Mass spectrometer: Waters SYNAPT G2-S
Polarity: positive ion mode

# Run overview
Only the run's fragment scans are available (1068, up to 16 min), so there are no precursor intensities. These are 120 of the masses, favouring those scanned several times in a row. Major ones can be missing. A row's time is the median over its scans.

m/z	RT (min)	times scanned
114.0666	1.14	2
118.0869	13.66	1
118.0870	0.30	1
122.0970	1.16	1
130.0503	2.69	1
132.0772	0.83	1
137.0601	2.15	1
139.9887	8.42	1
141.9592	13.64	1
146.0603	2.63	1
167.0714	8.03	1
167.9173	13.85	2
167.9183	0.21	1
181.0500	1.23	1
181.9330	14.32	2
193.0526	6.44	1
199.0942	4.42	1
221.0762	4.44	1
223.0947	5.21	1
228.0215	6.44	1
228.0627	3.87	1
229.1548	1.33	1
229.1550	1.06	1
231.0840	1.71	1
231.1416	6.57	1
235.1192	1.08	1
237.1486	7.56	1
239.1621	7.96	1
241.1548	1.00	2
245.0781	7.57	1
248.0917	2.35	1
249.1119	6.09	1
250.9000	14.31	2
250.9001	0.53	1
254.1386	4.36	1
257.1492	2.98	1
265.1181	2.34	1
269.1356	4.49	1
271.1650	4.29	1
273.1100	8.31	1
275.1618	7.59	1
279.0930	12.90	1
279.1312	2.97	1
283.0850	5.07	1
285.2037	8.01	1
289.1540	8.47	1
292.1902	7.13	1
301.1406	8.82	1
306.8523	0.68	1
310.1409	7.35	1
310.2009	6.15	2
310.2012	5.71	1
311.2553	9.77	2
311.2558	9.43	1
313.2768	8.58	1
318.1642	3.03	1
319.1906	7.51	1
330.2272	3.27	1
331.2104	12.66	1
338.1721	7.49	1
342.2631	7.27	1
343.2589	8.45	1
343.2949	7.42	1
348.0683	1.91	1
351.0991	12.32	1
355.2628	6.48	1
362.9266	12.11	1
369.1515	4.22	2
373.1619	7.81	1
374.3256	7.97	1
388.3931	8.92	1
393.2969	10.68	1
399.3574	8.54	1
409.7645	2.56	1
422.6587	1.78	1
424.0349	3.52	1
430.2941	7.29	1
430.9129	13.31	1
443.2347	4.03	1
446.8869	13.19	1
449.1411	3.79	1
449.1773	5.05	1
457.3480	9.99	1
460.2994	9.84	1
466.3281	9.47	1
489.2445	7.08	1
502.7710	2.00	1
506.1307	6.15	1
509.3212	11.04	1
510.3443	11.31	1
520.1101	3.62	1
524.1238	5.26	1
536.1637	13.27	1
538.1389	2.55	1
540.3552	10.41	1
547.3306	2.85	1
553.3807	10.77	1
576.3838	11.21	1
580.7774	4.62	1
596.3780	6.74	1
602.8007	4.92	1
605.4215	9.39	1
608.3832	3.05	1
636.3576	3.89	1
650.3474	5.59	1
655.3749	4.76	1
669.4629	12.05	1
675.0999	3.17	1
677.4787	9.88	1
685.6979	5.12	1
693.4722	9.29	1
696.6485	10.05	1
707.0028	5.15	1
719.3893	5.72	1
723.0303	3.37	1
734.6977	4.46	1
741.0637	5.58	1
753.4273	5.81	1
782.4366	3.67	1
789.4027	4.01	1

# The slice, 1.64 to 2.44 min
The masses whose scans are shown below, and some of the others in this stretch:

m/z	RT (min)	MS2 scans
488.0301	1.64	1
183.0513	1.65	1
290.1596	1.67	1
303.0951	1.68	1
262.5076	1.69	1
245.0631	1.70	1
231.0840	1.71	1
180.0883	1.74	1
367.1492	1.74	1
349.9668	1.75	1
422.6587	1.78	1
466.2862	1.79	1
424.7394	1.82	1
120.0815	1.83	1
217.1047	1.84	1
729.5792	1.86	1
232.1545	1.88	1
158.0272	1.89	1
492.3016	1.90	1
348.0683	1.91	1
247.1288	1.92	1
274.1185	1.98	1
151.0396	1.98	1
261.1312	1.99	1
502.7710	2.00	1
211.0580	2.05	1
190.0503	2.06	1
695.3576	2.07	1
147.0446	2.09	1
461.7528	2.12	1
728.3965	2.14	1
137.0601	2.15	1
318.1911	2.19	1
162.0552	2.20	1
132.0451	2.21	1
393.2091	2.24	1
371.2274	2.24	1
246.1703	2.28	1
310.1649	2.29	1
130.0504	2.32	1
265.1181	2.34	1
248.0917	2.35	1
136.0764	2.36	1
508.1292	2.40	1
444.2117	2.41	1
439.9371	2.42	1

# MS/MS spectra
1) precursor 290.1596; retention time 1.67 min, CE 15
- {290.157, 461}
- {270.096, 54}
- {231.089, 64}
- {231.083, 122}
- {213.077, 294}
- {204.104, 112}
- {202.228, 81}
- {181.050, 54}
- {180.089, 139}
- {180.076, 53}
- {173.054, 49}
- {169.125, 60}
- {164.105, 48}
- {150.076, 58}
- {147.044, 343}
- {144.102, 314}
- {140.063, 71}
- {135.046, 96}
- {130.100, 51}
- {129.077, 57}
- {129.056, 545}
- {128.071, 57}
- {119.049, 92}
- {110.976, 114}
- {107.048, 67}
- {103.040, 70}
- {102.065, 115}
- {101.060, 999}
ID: Ion formula probably C13H24NO6+. This scan alone may not settle the call. Confidence 0.80.
Peak assignments: 101.060: C5H9O2+ | 103.040: C4H7O3+ | 107.048: C7H7O+ | 119.049: C8H7O+ | 128.071: C6H10NO2+ | 129.056: C6H9O3+ | 144.102: C7H14NO2+ | 147.044: C9H7O2+ | 150.076: C5H12NO4+ | 213.077: C10H13O5+ | 290.157: precursor

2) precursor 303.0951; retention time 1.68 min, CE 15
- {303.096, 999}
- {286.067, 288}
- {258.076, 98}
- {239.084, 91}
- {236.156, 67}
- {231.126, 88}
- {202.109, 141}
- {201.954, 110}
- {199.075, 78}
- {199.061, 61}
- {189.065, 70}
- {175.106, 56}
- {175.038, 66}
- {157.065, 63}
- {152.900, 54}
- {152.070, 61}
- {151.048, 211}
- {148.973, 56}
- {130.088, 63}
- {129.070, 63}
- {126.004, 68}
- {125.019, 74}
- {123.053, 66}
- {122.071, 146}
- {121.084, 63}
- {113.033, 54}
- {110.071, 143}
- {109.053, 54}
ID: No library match. Tentative formulas, best first: C13H16N2NaO5+, score 0.16; C10H15N4O7+, score 0.08. Mass differences fit NH3 to 286.067. Fragments with one fitting formula: 113.033 C4H5N2O2+.

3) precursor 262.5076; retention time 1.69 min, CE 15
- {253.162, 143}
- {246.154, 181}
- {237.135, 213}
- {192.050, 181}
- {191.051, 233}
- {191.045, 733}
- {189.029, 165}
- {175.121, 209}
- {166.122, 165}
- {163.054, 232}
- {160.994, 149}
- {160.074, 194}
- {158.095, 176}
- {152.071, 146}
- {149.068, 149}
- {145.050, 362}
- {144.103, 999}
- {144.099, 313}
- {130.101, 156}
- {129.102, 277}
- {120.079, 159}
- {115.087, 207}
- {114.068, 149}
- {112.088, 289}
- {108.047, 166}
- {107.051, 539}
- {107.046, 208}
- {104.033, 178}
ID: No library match. No formula scored well.

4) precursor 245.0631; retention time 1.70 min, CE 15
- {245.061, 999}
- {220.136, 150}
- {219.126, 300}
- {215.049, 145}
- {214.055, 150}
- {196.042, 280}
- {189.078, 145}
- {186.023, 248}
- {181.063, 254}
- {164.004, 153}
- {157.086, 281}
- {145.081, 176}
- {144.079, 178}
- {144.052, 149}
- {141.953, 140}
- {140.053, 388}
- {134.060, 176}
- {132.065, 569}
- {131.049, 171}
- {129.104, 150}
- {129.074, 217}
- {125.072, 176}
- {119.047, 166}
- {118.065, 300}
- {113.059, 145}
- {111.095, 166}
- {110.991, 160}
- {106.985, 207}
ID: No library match. No formula scored well.

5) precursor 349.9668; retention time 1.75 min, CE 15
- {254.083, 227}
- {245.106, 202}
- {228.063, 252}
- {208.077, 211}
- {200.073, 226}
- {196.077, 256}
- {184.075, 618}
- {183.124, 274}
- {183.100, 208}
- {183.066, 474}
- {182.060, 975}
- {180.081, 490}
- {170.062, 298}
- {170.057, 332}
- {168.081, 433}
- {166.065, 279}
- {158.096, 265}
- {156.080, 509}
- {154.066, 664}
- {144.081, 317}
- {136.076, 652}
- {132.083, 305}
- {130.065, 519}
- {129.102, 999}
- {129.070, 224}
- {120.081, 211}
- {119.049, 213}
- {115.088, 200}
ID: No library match. No formula scored well. Fragments with one fitting formula: 144.081 C10H10N+, 130.065 C9H8N+, 129.070 C10H9+, 115.088 C5H11N2O+. Commonly read as 130.065 (indole methylene), though other structures fit. The spectrum may be mixed.

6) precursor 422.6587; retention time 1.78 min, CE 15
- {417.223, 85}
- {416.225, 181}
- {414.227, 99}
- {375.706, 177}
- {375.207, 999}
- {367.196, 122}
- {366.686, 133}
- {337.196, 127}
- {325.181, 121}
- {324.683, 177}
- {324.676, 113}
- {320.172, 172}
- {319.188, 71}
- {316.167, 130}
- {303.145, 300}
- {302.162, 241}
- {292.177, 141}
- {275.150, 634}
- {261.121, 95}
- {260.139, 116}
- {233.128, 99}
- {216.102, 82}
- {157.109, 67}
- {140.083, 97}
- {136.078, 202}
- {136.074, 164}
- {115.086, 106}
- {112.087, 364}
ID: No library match. No formula scored well. Fragments with one fitting formula: 115.086 C5H11N2O+. The spectrum may be mixed.

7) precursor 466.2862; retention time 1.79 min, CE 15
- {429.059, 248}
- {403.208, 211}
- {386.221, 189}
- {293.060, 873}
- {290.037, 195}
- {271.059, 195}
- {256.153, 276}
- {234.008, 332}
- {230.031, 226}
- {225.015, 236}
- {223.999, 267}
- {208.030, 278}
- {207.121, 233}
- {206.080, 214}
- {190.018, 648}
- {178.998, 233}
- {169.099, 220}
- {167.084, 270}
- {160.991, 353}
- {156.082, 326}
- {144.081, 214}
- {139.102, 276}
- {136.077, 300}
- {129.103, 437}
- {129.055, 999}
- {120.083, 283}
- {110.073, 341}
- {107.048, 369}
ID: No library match. No formula scored well. Fragments with one fitting formula: 144.081 C10H10N+, 136.077 C8H10NO+. Commonly read as 136.077 (tyrosine immonium), though other structures fit. The spectrum may be mixed.

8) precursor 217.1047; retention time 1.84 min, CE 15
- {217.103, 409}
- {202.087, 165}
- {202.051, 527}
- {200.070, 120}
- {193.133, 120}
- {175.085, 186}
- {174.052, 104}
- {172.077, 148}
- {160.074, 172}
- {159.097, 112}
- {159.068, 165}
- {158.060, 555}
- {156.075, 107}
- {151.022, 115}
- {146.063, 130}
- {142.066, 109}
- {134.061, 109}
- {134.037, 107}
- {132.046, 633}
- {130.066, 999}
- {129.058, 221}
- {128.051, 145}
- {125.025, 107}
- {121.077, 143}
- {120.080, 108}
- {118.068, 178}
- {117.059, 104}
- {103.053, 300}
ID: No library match. No formula scored well.

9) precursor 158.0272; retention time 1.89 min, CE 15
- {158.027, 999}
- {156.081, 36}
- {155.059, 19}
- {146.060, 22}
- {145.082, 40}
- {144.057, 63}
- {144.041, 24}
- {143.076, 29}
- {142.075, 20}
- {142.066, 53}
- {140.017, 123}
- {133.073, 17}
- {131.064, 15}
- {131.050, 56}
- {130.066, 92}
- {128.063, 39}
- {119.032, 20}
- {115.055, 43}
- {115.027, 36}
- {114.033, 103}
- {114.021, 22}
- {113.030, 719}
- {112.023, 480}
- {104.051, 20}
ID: Ion C6H8NO2S+, likely [M+H]+ of C6H7NO2S; structure open. This scan alone may not settle the call. Confidence 0.75.
Peak assignments: 112.023: C5H6NS+ (loss of CH2O2) | 140.017: C6H6NOS+ (loss of H2O) | 158.027: precursor
Chance of each structure for C6H7NO2S [M+H]+: 27% Cc1ncsc1CC(=O)O | 73% none of these

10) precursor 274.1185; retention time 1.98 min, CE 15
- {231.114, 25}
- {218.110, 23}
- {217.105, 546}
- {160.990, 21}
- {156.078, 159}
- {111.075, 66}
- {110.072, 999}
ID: Ion C14H16N3O3+, likely [M+H]+ of C14H15N3O3; structure open. Confidence 0.91. Likely class: Carboxylic acids and derivatives. This scan alone may not settle the call.
Peak assignments: 110.072: C5H8N3+ | 156.078: C6H10N3O2+
Chance of each structure for C14H15N3O3 [M+H]+: 14% O=C(Cc1ccccc1)NC(Cc1cnc[nH]1)C(=O)O | 86% none of these

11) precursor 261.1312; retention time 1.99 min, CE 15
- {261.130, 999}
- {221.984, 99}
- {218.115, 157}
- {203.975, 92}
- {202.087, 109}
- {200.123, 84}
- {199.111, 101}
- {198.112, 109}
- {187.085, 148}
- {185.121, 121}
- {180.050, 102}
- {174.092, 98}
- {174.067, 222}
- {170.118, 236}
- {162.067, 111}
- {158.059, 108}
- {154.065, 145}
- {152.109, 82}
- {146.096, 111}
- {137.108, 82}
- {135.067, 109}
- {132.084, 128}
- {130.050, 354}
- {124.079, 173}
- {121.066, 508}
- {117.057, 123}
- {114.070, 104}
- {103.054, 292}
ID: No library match. No formula scored well. Fragments with one fitting formula: 137.108 C8H13N2+, 121.066 C8H9O+, 103.054 C8H7+.

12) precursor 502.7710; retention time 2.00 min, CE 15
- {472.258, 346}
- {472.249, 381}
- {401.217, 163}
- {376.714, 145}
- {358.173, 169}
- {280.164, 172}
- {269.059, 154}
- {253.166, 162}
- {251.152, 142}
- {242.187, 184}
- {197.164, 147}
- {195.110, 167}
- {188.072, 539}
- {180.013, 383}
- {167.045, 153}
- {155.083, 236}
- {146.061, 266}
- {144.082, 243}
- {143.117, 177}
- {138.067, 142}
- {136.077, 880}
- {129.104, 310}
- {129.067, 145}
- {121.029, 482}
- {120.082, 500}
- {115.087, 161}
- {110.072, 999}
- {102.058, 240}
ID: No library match. No formula scored well. Fragments with one fitting formula: 144.082 C10H10N+, 136.077 C8H10NO+, 129.104 C6H13N2O+, 120.082 C8H10N+, 115.087 C5H11N2O+. Commonly read as 136.077 (tyrosine immonium), 120.082 (phenylalanine immonium), though other structures fit.

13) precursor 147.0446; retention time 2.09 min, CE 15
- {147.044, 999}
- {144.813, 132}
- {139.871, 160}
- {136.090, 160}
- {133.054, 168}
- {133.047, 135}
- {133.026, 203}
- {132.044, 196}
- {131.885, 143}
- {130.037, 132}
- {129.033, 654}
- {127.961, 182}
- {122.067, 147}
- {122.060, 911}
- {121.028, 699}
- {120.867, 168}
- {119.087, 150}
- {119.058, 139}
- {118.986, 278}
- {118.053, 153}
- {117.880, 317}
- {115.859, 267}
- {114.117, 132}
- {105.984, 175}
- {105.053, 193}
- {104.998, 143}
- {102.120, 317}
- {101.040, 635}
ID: Ion formula probably C9H7O2+. Some main peaks are unassigned, so the spectrum may be mixed.

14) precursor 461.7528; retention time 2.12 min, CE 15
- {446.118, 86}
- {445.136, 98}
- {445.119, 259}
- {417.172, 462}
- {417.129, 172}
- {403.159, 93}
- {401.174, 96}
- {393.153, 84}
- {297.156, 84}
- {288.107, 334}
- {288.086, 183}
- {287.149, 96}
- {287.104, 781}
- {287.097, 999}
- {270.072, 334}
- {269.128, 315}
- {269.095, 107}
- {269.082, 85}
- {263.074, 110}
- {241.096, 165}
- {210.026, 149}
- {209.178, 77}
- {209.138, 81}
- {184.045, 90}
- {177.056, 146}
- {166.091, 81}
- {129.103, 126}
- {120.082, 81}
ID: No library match. No formula scored well. Fragments with one fitting formula: 129.103 C6H13N2O+, 120.082 C8H10N+.

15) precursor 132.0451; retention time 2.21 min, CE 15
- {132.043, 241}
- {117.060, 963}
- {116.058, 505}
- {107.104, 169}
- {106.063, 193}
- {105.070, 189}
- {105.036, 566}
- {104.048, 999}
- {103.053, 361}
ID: Ion formula probably C8H6NO+. This scan alone may not settle the call. Some main peaks are unassigned, so the spectrum may be mixed.

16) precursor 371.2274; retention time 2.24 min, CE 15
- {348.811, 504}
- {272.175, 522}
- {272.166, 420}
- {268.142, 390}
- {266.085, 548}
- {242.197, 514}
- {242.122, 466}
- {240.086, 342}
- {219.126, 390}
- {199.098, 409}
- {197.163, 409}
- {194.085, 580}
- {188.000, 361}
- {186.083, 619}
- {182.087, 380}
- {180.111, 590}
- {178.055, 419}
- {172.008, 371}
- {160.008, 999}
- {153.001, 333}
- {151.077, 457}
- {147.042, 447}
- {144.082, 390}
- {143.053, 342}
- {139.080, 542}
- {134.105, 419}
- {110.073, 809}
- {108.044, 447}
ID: Ion formula probably C16H35O9+. Another ion of the same compound would help confirm this. Some main peaks are unassigned, so the spectrum may be mixed.

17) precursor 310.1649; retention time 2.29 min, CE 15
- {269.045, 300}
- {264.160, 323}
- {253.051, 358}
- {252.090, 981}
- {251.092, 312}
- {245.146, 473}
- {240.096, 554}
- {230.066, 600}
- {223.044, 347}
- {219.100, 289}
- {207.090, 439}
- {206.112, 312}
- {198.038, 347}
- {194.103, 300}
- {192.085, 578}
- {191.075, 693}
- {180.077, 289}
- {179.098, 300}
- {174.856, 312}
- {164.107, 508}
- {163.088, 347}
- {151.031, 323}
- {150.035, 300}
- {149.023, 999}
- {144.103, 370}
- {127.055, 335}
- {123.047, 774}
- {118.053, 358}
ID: Ion formula probably C16H24NO5+. Some main peaks are unassigned, so the spectrum may be mixed.

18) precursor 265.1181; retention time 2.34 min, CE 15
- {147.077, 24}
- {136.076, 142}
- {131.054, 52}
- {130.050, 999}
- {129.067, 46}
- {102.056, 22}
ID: [M+H]+ of C13H16N2O4: Phenylacetylglutamine, NC(=O)CCC(NC(=O)Cc1ccccc1)C(=O)O. Confidence 0.94. Likely class: Carboxylic acids and derivatives.
Peak assignments: 129.067: C5H9N2O2+ | 130.050: C5H8NO3+ from *C(CCC(N)=O)C(=O)O | 136.076: C8H10NO+ from *NC(=O)Cc1ccccc1
Chance of each structure for C13H16N2O4 [M+H]+: 94% Phenylacetylglutamine, NC(=O)CCC(NC(=O)Cc1ccccc1)C(=O)O | 6% none of these

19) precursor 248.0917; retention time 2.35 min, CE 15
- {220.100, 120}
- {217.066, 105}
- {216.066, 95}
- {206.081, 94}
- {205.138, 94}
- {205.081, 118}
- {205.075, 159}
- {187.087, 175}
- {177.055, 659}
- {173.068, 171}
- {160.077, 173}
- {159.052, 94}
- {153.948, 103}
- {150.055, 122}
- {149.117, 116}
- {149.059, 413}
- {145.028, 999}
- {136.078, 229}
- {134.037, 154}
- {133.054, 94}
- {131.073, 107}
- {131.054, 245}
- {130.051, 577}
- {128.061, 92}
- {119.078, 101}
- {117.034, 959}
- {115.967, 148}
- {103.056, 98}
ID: Ion formula probably C13H14NO4+. Confidence 0.60.
Peak assignments: 117.034: C8H5O+ | 130.051: C5H8NO3+ | 145.028: C9H5O2+ | 149.059: C9H9O2+ (loss of C4H5NO2) | 150.055: C8H8NO2+ (loss of C5H6O2) | 160.077: C10H10NO+ (loss of C3H4O3) | 177.055: C10H9O3+ (loss of C3H5NO) | 206.081: C11H12NO3+ (loss of C2H2O) | 216.066: C12H10NO3+ (loss of CH4O)

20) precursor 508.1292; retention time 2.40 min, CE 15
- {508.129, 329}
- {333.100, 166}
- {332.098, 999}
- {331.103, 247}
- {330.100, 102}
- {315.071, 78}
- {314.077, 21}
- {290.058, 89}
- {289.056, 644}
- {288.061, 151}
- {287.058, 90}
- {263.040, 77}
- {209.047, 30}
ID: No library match. Tentative formulas, best first: C23H26NO10S+, score 0.09. Mass differences fit C6H8O6 to 332.098.

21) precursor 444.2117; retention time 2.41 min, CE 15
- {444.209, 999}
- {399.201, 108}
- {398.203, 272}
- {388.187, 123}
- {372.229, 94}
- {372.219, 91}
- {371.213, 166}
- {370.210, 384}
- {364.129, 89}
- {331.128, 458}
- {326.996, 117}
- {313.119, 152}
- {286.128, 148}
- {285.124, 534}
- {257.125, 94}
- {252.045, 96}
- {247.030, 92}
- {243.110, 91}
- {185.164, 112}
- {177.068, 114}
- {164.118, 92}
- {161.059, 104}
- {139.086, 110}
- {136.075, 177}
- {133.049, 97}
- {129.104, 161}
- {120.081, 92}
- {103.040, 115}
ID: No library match. No formula scored well. Mass differences fit C2H2O3 to 370.210. Fragments with one fitting formula: 129.104 C6H13N2O+, 120.081 C8H10N+. Commonly read as 120.081 (phenylalanine immonium), though other structures fit.

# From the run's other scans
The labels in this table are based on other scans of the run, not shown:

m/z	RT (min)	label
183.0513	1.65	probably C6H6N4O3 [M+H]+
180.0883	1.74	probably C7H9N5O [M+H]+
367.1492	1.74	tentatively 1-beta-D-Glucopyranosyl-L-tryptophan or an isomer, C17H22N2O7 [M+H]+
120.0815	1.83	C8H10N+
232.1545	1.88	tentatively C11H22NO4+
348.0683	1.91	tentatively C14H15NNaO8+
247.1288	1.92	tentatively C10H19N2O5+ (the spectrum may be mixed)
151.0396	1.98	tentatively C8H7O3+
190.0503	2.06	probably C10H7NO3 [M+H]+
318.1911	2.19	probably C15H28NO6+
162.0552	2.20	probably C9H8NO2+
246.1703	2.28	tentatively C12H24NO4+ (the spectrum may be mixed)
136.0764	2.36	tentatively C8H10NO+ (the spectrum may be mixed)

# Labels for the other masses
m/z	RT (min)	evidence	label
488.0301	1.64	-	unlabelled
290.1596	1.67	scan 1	tentatively C13H24NO6+
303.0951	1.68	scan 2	unlabelled
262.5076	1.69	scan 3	unlabelled
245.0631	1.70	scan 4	unlabelled
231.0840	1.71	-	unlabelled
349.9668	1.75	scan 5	unlabelled
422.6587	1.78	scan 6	unlabelled
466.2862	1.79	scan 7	unlabelled
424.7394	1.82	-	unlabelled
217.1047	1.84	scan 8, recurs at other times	unlabelled (perhaps background, or a peak's tail)
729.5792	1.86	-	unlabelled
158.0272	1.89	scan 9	probably C6H7NO2S [M+H]+
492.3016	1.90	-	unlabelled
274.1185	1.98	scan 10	probably C14H15N3O3 [M+H]+
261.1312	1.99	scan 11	unlabelled
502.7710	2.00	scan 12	unlabelled
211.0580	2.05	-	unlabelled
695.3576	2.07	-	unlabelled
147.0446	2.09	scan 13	tentatively C9H7O2+ (the spectrum may be mixed)
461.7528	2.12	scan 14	unlabelled
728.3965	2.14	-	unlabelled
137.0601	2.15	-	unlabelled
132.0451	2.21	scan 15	tentatively C8H6NO+ (the spectrum may be mixed)
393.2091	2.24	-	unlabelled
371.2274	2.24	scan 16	tentatively C16H35O9+ (the spectrum may be mixed)
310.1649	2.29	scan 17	tentatively C16H24NO5+ (the spectrum may be mixed)
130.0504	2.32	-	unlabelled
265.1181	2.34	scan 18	Phenylacetylglutamine, C13H16N2O4 [M+H]+
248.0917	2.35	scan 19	tentatively C13H14NO4+
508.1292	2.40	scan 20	unlabelled
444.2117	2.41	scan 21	unlabelled
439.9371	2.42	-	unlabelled